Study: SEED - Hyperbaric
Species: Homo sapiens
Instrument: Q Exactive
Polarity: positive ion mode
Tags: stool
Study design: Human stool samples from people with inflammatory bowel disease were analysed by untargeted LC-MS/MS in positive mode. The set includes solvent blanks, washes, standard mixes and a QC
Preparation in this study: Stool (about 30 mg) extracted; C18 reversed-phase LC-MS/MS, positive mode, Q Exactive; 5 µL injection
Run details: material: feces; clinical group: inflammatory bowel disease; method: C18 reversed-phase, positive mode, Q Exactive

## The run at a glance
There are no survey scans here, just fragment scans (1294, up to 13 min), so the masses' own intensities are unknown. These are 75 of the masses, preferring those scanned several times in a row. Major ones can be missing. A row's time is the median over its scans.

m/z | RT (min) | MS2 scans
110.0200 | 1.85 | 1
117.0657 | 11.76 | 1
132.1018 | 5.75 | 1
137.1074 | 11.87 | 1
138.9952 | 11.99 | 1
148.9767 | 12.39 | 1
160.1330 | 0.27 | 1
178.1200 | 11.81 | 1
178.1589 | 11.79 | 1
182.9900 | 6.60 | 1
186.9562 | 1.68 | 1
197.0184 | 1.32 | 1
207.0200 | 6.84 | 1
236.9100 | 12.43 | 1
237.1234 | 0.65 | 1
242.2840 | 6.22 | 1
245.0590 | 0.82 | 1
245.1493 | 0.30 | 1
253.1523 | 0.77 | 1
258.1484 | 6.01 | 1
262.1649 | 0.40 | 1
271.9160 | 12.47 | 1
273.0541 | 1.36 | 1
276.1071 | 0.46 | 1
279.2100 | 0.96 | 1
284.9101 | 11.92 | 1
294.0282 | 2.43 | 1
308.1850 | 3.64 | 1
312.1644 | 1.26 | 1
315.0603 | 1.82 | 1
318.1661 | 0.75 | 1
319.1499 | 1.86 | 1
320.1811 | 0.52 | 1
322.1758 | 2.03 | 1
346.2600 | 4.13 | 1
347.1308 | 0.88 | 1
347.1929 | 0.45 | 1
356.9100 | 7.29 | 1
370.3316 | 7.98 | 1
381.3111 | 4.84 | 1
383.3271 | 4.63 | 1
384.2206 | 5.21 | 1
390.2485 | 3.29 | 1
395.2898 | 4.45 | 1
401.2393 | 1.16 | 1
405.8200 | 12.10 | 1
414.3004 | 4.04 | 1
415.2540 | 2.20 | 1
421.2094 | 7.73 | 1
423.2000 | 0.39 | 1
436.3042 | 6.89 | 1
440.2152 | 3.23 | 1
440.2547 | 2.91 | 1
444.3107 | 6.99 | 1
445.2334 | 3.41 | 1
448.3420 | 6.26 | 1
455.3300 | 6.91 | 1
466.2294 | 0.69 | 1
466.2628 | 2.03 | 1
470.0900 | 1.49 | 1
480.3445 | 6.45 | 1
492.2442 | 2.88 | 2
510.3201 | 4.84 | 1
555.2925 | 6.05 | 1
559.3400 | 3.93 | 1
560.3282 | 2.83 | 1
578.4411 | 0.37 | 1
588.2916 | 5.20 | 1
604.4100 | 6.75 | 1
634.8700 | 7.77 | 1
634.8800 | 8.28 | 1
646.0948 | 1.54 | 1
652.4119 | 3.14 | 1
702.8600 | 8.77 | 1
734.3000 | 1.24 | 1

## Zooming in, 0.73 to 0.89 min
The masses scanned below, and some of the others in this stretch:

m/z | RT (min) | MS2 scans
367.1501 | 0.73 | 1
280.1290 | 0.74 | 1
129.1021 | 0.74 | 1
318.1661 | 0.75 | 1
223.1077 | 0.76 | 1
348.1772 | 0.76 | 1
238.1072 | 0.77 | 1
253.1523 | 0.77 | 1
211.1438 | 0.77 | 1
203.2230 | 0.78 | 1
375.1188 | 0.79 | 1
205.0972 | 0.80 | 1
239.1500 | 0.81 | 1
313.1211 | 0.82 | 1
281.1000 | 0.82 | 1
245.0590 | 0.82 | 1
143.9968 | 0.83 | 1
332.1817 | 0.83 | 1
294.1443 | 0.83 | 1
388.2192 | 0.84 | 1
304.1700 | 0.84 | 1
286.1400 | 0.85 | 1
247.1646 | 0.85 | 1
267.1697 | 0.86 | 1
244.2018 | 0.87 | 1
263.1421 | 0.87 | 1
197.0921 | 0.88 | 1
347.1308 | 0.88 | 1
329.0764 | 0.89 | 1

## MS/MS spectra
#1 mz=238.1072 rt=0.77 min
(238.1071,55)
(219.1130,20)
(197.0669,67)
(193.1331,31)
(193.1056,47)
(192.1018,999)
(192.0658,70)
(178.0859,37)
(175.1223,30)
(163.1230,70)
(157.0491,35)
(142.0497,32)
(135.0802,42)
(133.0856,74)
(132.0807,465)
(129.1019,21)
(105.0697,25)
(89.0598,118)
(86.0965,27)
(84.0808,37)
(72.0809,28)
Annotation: Likely formula C12H15NO4 ([M+H]+, ion C12H16NO4+). Likely class: Carboxylic acids and derivatives.
Peak formulas, by exact mass: 89.0598 C4H9O2+ loss of C8H7NO2 | 132.0807 C9H10N+ loss of C3H6O4 | 135.0802 C9H11O+ loss of C3H5NO3 | 192.0658 C10H10NO3+ loss of C2H6O | 192.1018 C11H14NO2+ loss of CH2O2 | 238.1071 C12H16NO4+ precursor

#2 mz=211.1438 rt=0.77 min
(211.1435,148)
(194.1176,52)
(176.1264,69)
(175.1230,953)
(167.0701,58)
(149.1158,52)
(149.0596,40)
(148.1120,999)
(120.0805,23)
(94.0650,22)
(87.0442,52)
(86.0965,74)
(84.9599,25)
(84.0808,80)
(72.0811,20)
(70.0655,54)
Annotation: Composition C11H19N2O2+; not identified further.
Peak formulas, by exact mass: 70.0655 C4H8N+ loss of C7H11NO2 | 84.0808 C5H10N+ loss of C6H9NO2 | 86.0965 C5H12N+ loss of C6H7NO2 | 87.0442 C4H7O2+ loss of C7H12N2 | 148.1120 C10H14N+ loss of CH5NO2 | 175.1230 C11H15N2+ loss of 2 H2O | 194.1176 C11H16NO2+ loss of NH3 | 211.1435 C11H19N2O2+ precursor

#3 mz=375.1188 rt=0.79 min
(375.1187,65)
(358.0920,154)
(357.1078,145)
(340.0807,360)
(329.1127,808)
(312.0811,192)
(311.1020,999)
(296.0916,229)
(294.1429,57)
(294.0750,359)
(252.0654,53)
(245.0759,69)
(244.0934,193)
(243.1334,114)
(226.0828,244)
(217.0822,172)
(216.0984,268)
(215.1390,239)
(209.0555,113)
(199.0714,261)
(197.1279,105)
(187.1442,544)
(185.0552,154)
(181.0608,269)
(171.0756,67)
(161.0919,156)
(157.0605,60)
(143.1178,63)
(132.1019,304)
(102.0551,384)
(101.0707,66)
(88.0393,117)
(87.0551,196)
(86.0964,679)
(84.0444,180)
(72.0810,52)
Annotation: Tentative composition C18H19N2O7+.
Peak formulas, by exact mass: 72.0810 C4H10N+ | 84.0444 C4H6NO+ | 86.0964 C5H12N+ | 87.0551 C3H7N2O+ | 88.0393 C3H6NO2+ | 101.0707 C4H9N2O+ | 102.0551 C4H8NO2+ | 157.0605 C6H9N2O3+ | 161.0919 C6H13N2O3+ | 171.0756 C7H11N2O3+ | 181.0608 C8H9N2O3+ loss of C10H10O4 | 185.0552 C7H9N2O4+ loss of C11H10O3 | 199.0714 C8H11N2O4+ loss of C10H8O3 | 209.0555 C9H9N2O4+ loss of C9H10O3 | 217.0822 C8H13N2O5+ loss of C10H6O2 | 226.0828 C11H14O5+• | 245.0759 C9H13N2O6+ loss of C9H6O | 252.0654 C15H10NO3+ loss of C3H9NO4 | 296.0916 C17H14NO4+ loss of CH5NO3 | 311.1020 C17H15N2O4+ loss of CH2O2 + H2O | 329.1127 C17H17N2O5+ loss of CH2O2 | 340.0807 C18H14NO6+ loss of H2O + NH3 | 357.1078 C18H17N2O6+ loss of H2O | 358.0920 C18H16NO7+ loss of NH3 | 375.1187 C18H19N2O7+ precursor

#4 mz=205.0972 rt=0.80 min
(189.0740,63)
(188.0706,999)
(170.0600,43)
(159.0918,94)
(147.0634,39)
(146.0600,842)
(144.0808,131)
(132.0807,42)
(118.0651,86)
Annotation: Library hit: Tryptophan; C11H12N2O2; [M+H]+; NC(Cc1c[nH]c2ccccc12)C(=O)O. The isomer O=C(O)CNCc1c[nH]c2ccccc12 fits about as well.
Peak formulas, by exact mass: 118.0651 C8H8N+ loss of C3H5NO2 | 132.0807 C9H10N+ loss of C2H3NO2 | 144.0808 C10H10N+ loss of CH3NO2 | 146.0600 C9H8NO+ loss of C2H5NO | 159.0918 C10H11N2+ loss of CH2O2 | 170.0600 C11H8NO+ loss of H2O + NH3 | 188.0706 C11H10NO2+ loss of NH3

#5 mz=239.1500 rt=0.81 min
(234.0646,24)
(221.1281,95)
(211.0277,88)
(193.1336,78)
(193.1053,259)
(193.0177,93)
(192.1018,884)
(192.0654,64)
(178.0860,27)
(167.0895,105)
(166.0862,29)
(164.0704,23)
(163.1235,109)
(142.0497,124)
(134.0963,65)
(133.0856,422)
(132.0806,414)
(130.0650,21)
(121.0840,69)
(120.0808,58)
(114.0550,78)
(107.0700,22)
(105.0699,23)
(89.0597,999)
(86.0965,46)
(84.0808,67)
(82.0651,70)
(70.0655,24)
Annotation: [M+H]+ of C10H22O6, probably pentaethylene glycol, OCCOCCOCCOCCOCCO.

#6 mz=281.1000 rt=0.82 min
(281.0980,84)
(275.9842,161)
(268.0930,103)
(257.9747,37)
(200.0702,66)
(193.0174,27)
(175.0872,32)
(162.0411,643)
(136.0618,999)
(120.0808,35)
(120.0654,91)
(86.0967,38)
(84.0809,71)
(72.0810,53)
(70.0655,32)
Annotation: [M+H]+ of C10H12N6O4; best candidate, uncertain: 3-hydroxy-2-(7H-purin-6-ylcarbamoylamino)butanoic acid, CC(O)C(NC(=O)Nc1ncnc2nc[nH]c12)C(=O)O.
Candidates for C10H12N6O4 [M+H]+, with the chance of each: 3-hydroxy-2-(7H-purin-6-ylcarbamoylamino)butanoic acid, CC(O)C(NC(=O)Nc1ncnc2nc[nH]c12)C(=O)O 0.63 | not listed 0.37
Peak formulas, by exact mass: 72.0810 C4H10N+ | 84.0809 C5H10N+ loss of C5H3N5O4 | 120.0654 C4H10NO3+ loss of C6H3N5O | 136.0618 C5H6N5+ loss of C5H7NO4 | 162.0411 C6H4N5O+ loss of C4H9NO3 | 281.0980 C10H13N6O4+ precursor

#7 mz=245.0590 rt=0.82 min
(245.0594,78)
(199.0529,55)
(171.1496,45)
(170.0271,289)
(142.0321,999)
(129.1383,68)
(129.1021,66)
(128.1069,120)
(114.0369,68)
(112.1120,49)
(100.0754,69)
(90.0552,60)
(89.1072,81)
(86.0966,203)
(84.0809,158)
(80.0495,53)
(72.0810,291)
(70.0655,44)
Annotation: Likely formula C9H12N2O4S ([M+H]+, ion C9H13N2O4S+). Likely class: Carboxylic acids and derivatives.
Candidates for C9H12N2O4S [M+H]+, with the chance of each: O=C(O)CNC(=O)C1CSC2CCC(=O)N21 (in silico) 0.15 | not listed 0.85
Peak formulas, by exact mass: 70.0655 C4H8N+ loss of C5H5NO4S | 72.0810 C4H10N+ loss of C5H3NO4S | 80.0495 C5H6N+ loss of C4H7NO4S | 84.0809 C5H10N+ loss of C4H3NO4S | 90.0552 C3H8NO2+ loss of C6H5NO2S | 100.0754 C5H10NO+ loss of C4H3NO3S | 114.0369 C5H8NS+ loss of C4H5NO4 | 129.1021 C6H13N2O+ loss of C3O3S | 142.0321 C6H8NOS+ loss of C3H5NO3 | 170.0271 C7H8NO2S+ loss of C2H5NO2 | 199.0529 C8H11N2O2S+ loss of CH2O2 | 245.0594 C9H13N2O4S+ precursor

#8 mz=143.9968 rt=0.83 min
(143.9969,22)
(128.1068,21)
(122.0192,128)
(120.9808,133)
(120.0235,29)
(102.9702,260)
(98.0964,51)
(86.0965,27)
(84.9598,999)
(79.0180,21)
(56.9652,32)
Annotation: Likely inorganic or metal-containing ion.

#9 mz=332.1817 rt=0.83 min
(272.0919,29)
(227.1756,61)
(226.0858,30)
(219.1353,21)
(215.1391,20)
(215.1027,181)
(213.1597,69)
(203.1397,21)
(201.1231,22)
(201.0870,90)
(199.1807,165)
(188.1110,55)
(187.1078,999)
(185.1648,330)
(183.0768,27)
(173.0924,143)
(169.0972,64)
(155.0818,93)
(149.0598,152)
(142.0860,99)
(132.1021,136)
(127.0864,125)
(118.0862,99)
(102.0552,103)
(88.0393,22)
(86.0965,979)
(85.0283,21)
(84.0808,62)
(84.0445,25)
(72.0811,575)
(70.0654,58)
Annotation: Likely formula C14H25N3O6 ([M+H]+, ion C14H26N3O6+).
Peak formulas, by exact mass: 70.0654 C4H8N+ | 72.0811 C4H10N+ | 84.0808 C5H10N+ | 86.0965 C5H12N+ | 102.0552 C4H8NO2+ | 118.0862 C5H12NO2+ | 127.0864 C6H11N2O+ | 132.1021 C6H14NO2+ | 142.0860 C7H12NO2+ loss of C7H14N2O4 | 149.0598 C9H9O2+ | 155.0818 C7H11N2O2+ loss of C7H15NO4 | 169.0972 C8H13N2O2+ loss of C6H13NO4 | 173.0924 C7H13N2O3+ loss of C7H13NO3 | 185.1648 C10H21N2O+ loss of C4H5NO5 | 187.1078 C8H15N2O3+ loss of C6H11NO3 | 199.1807 C11H23N2O+ loss of C3H3NO5 | 201.0870 C8H13N2O4+ loss of C6H13NO2 | 213.1597 C11H21N2O2+ loss of C3H5NO4 | 215.1027 C9H15N2O4+ loss of C5H11NO2 | 227.1756 C12H23N2O2+ loss of C2H3NO4

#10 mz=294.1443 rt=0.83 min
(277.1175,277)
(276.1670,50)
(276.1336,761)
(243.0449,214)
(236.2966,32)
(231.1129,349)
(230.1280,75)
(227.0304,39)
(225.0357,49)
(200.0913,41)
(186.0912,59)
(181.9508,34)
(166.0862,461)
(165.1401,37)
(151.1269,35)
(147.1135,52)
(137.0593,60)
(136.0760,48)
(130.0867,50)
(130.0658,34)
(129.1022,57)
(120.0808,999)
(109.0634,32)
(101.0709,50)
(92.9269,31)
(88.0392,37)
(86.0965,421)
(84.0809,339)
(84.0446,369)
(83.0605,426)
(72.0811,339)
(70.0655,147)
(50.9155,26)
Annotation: [M+H]+ of C14H19N3O4; a weak lead is Gln-Phe, NC(=O)CCC(N)C(=O)NC(Cc1ccccc1)C(=O)O or something close to it.
Peak formulas, by exact mass: 70.0655 C4H8N+ | 72.0811 C4H10N+ | 83.0605 C4H7N2+ | 84.0446 C4H6NO+ | 84.0809 C5H10N+ | 86.0965 C5H12N+ | 101.0709 C4H9N2O+ loss of C10H11NO3 | 120.0808 C8H10N+ loss of C6H10N2O4 | 129.1022 C6H13N2O+ loss of C8H7NO3 | 130.0867 C6H12NO2+ loss of C8H8N2O2 | 136.0760 C8H10NO+ loss of C6H10N2O3 | 137.0593 C8H9O2+ loss of C6H11N3O2 | 147.1135 C6H15N2O2+ loss of C8H5NO2 | 166.0862 C9H12NO2+ loss of C5H8N2O2 | 186.0912 C12H12NO+ loss of C2H8N2O3 | 200.0913 C9H14NO4+ loss of C5H6N2 | 230.1280 C13H16N3O+ loss of CH2O2 + H2O | 231.1129 C13H15N2O2+ loss of CH5NO2 | 276.1336 C14H18N3O3+ loss of H2O | 277.1175 C14H17N2O4+ loss of NH3

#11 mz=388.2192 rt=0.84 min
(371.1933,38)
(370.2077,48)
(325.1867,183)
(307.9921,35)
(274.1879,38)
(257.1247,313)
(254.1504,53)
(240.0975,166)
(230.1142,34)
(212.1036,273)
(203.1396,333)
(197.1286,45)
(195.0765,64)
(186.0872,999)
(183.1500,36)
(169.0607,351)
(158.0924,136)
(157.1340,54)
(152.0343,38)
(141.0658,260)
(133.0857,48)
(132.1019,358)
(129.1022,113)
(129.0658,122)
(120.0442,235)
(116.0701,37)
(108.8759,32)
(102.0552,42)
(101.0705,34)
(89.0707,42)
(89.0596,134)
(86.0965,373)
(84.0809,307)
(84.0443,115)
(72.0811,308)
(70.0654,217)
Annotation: Likely formula C16H29N5O6 ([M+H]+, ion C16H30N5O6+).
Peak formulas, by exact mass: 70.0654 C4H8N+ | 72.0811 C4H10N+ | 84.0443 C4H6NO+ | 84.0809 C5H10N+ | 86.0965 C5H12N+ | 89.0596 C4H9O2+ | 89.0707 C3H9N2O+ | 102.0552 C4H8NO2+ | 120.0442 C7H6NO+ | 129.0658 C5H9N2O2+ | 129.1022 C6H13N2O+ | 132.1019 C6H14NO2+ | 133.0857 C6H13O3+ | 141.0658 C6H9N2O2+ | 157.1340 C8H17N2O+ | 158.0924 C6H12N3O2+ | 169.0607 C7H9N2O3+ | 186.0872 C7H12N3O3+ | 195.0765 C9H11N2O3+ loss of C7H19N3O3 | 197.1286 C10H17N2O2+ loss of C6H13N3O4 | 203.1396 C9H19N2O3+ loss of C7H11N3O3 | 212.1036 C9H14N3O3+ loss of C7H16N2O3 | 240.0975 C10H14N3O4+ loss of C6H16N2O2 | 254.1504 C12H20N3O3+ loss of C4H10N2O3 | 257.1247 C10H17N4O4+ loss of C6H13NO2 | 325.1867 C15H25N4O4+ loss of CH5NO2 | 370.2077 C16H28N5O5+ loss of H2O

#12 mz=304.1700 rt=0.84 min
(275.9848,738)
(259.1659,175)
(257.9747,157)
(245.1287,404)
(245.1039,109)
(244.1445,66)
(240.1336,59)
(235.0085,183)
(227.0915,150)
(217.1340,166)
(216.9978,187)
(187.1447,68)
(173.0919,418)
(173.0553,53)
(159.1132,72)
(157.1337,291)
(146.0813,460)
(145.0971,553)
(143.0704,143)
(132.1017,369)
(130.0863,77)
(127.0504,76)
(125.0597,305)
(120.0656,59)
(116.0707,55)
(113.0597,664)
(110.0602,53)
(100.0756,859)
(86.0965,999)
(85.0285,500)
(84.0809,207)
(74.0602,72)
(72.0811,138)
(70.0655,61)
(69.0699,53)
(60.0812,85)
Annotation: Low-mass fragments fit 173.0919 C7H13N2O3+, 159.1132 C7H15N2O2+, 157.1337 C8H17N2O+, 146.0813 C6H12NO3+, 145.0971 C6H13N2O2+, 143.0704 C7H11O3+, 132.1017 C6H14NO2+, 130.0863 C6H12NO2+, 127.0504 C5H7N2O2+, 125.0597 C7H9O2+, 120.0656 C4H10NO3+, 116.0707 C5H10NO2+, 113.0597 C6H9O2+, 110.0602 C6H8NO+, 100.0756 C5H10NO+, 86.0965 C5H12N+, 85.0285 C4H5O2+, 84.0809 C5H10N+, 74.0602 C3H8NO+, 72.0811 C4H10N+, 70.0655 C4H8N+, 69.0699 C5H9+, 60.0812 C3H10N+. Often a marker: 86.0965 (leucine or isoleucine immonium), 85.0285 (the acylcarnitine marker), 84.0809 (lysine or pipecolate immonium); isomers are possible.

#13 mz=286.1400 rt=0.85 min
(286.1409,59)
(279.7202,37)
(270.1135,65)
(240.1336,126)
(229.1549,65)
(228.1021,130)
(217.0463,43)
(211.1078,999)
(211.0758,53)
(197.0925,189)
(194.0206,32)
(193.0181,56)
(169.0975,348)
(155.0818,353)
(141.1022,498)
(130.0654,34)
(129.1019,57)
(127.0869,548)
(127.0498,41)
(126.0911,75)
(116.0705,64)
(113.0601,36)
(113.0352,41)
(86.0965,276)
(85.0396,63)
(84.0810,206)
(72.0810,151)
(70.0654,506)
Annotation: Likely formula C12H19N3O5 ([M+H]+, ion C12H20N3O5+). Likely class: Carboxylic acids and derivatives.
Peak formulas, by exact mass: 70.0654 C4H8N+ | 72.0810 C4H10N+ | 84.0810 C5H10N+ | 85.0396 C3H5N2O+ | 86.0965 C5H12N+ | 113.0352 C4H5N2O2+ loss of C8H15NO3 | 116.0705 C5H10NO2+ loss of C7H10N2O3 | 126.0911 C7H12NO+ loss of C5H8N2O4 | 127.0498 C5H7N2O2+ loss of C7H13NO3 | 127.0869 C6H11N2O+ loss of C6H9NO4 | 129.1019 C6H13N2O+ loss of C6H7NO4 | 141.1022 C7H13N2O+ loss of C5H7NO4 | 155.0818 C7H11N2O2+ loss of C5H9NO3 | 169.0975 C8H13N2O2+ loss of C4H7NO3 | 197.0925 C9H13N2O3+ loss of C3H7NO2 | 211.1078 C10H15N2O3+ loss of C2H5NO2 | 240.1336 C11H18N3O3+ loss of CH2O2 | 286.1409 C12H20N3O5+ precursor

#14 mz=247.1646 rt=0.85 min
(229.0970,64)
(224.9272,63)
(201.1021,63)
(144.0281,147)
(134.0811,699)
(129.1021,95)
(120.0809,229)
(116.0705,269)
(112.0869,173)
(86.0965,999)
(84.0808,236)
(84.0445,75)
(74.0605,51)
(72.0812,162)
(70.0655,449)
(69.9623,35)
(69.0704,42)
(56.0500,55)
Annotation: Likely formula C11H22N2O4 ([M+H]+, ion C11H23N2O4+). Likely class: Carboxylic acids and derivatives.
Peak formulas, by exact mass: 56.0500 C3H6N+ loss of C8H17NO4 | 69.0704 C5H9+ loss of C6H14N2O4 | 70.0655 C4H8N+ loss of C7H15NO4 | 72.0812 C4H10N+ loss of C7H13NO4 | 74.0605 C3H8NO+ loss of C8H15NO3 | 84.0445 C4H6NO+ loss of C7H17NO3 | 84.0808 C5H10N+ loss of C6H13NO4 | 86.0965 C5H12N+ loss of C6H11NO4 | 116.0705 C5H10NO2+ loss of C6H13NO2 | 120.0809 C8H10N+ | 129.1021 C6H13N2O+ loss of C5H10O3 | 134.0811 C5H12NO3+ loss of C6H11NO

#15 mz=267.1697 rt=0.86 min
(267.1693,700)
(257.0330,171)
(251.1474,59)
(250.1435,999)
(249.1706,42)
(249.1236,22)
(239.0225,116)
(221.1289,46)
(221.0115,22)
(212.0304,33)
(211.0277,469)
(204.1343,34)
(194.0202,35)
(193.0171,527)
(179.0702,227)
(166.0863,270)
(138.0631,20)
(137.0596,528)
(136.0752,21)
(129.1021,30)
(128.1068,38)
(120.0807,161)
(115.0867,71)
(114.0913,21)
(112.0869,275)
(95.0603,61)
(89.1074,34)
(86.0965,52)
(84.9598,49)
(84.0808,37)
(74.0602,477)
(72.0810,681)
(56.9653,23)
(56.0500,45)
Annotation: Likely formula C14H22N2O3 ([M+H]+, ion C14H23N2O3+). Likely class: Phenols.
Candidates for C14H22N2O3 [M+H]+, with the chance of each: COc1cc(CCC(=O)NCCCCN)ccc1O 0.46 | COc1ccc(CCC(=O)NCCCCN)cc1O (in silico) 0.04 | not listed 0.50
Peak formulas, by exact mass: 56.0500 C3H6N+ | 72.0810 C4H10N+ loss of C10H13NO3 | 74.0602 C3H8NO+ loss of C11H15NO2 | 86.0965 C5H12N+ loss of C9H11NO3 | 95.0603 C5H7N2+ loss of C9H16O3 | 115.0867 C5H11N2O+ loss of C9H12O2 | 120.0807 C8H10N+ loss of C6H13NO3 | 137.0596 C8H9O2+ loss of C6H14N2O | 166.0863 C9H12NO2+ loss of C5H11NO | 179.0702 C10H11O3+ loss of C4H12N2 | 221.1289 C12H17N2O2+ loss of C2H6O | 250.1435 C14H20NO3+ loss of NH3 | 267.1693 C14H23N2O3+ precursor

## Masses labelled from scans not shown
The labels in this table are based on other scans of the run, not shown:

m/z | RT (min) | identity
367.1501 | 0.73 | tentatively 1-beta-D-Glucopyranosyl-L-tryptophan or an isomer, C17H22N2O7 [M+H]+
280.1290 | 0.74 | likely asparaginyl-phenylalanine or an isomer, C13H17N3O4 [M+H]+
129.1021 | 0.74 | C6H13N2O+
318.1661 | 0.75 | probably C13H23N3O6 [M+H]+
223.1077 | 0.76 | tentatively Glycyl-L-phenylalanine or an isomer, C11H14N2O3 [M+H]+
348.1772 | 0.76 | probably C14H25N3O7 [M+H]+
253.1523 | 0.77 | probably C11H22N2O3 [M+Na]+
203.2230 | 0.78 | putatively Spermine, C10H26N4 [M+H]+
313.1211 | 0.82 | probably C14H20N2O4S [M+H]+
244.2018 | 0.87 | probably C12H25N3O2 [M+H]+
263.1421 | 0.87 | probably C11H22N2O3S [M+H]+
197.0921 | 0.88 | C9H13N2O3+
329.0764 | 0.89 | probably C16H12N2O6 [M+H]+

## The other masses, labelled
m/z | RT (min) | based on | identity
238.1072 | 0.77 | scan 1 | probably C12H15NO4 [M+H]+
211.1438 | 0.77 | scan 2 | C11H19N2O2+
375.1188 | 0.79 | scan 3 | tentatively C18H19N2O7+
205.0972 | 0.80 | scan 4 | putatively Tryptophan or an isomer, C11H12N2O2 [M+H]+
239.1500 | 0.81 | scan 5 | likely pentaethylene glycol, C10H22O6 [M+H]+, usually a lab contaminant
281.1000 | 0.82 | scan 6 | tentatively 3-hydroxy-2-(7H-purin-6-ylcarbamoylamino)butanoic acid, C10H12N6O4 [M+H]+
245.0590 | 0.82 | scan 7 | probably C9H12N2O4S [M+H]+
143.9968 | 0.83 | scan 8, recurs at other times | probably an inorganic or metal-containing ion (perhaps background, or a peak's tail)
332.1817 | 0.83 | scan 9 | probably C14H25N3O6 [M+H]+
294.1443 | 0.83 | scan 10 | tentatively Gln-Phe or an isomer, C14H19N3O4 [M+H]+
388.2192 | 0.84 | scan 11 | probably C16H29N5O6 [M+H]+
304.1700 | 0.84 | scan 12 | not assigned
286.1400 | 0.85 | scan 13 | probably C12H19N3O5 [M+H]+
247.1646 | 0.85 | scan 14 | probably C11H22N2O4 [M+H]+
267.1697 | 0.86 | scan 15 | probably C14H22N2O3 [M+H]+
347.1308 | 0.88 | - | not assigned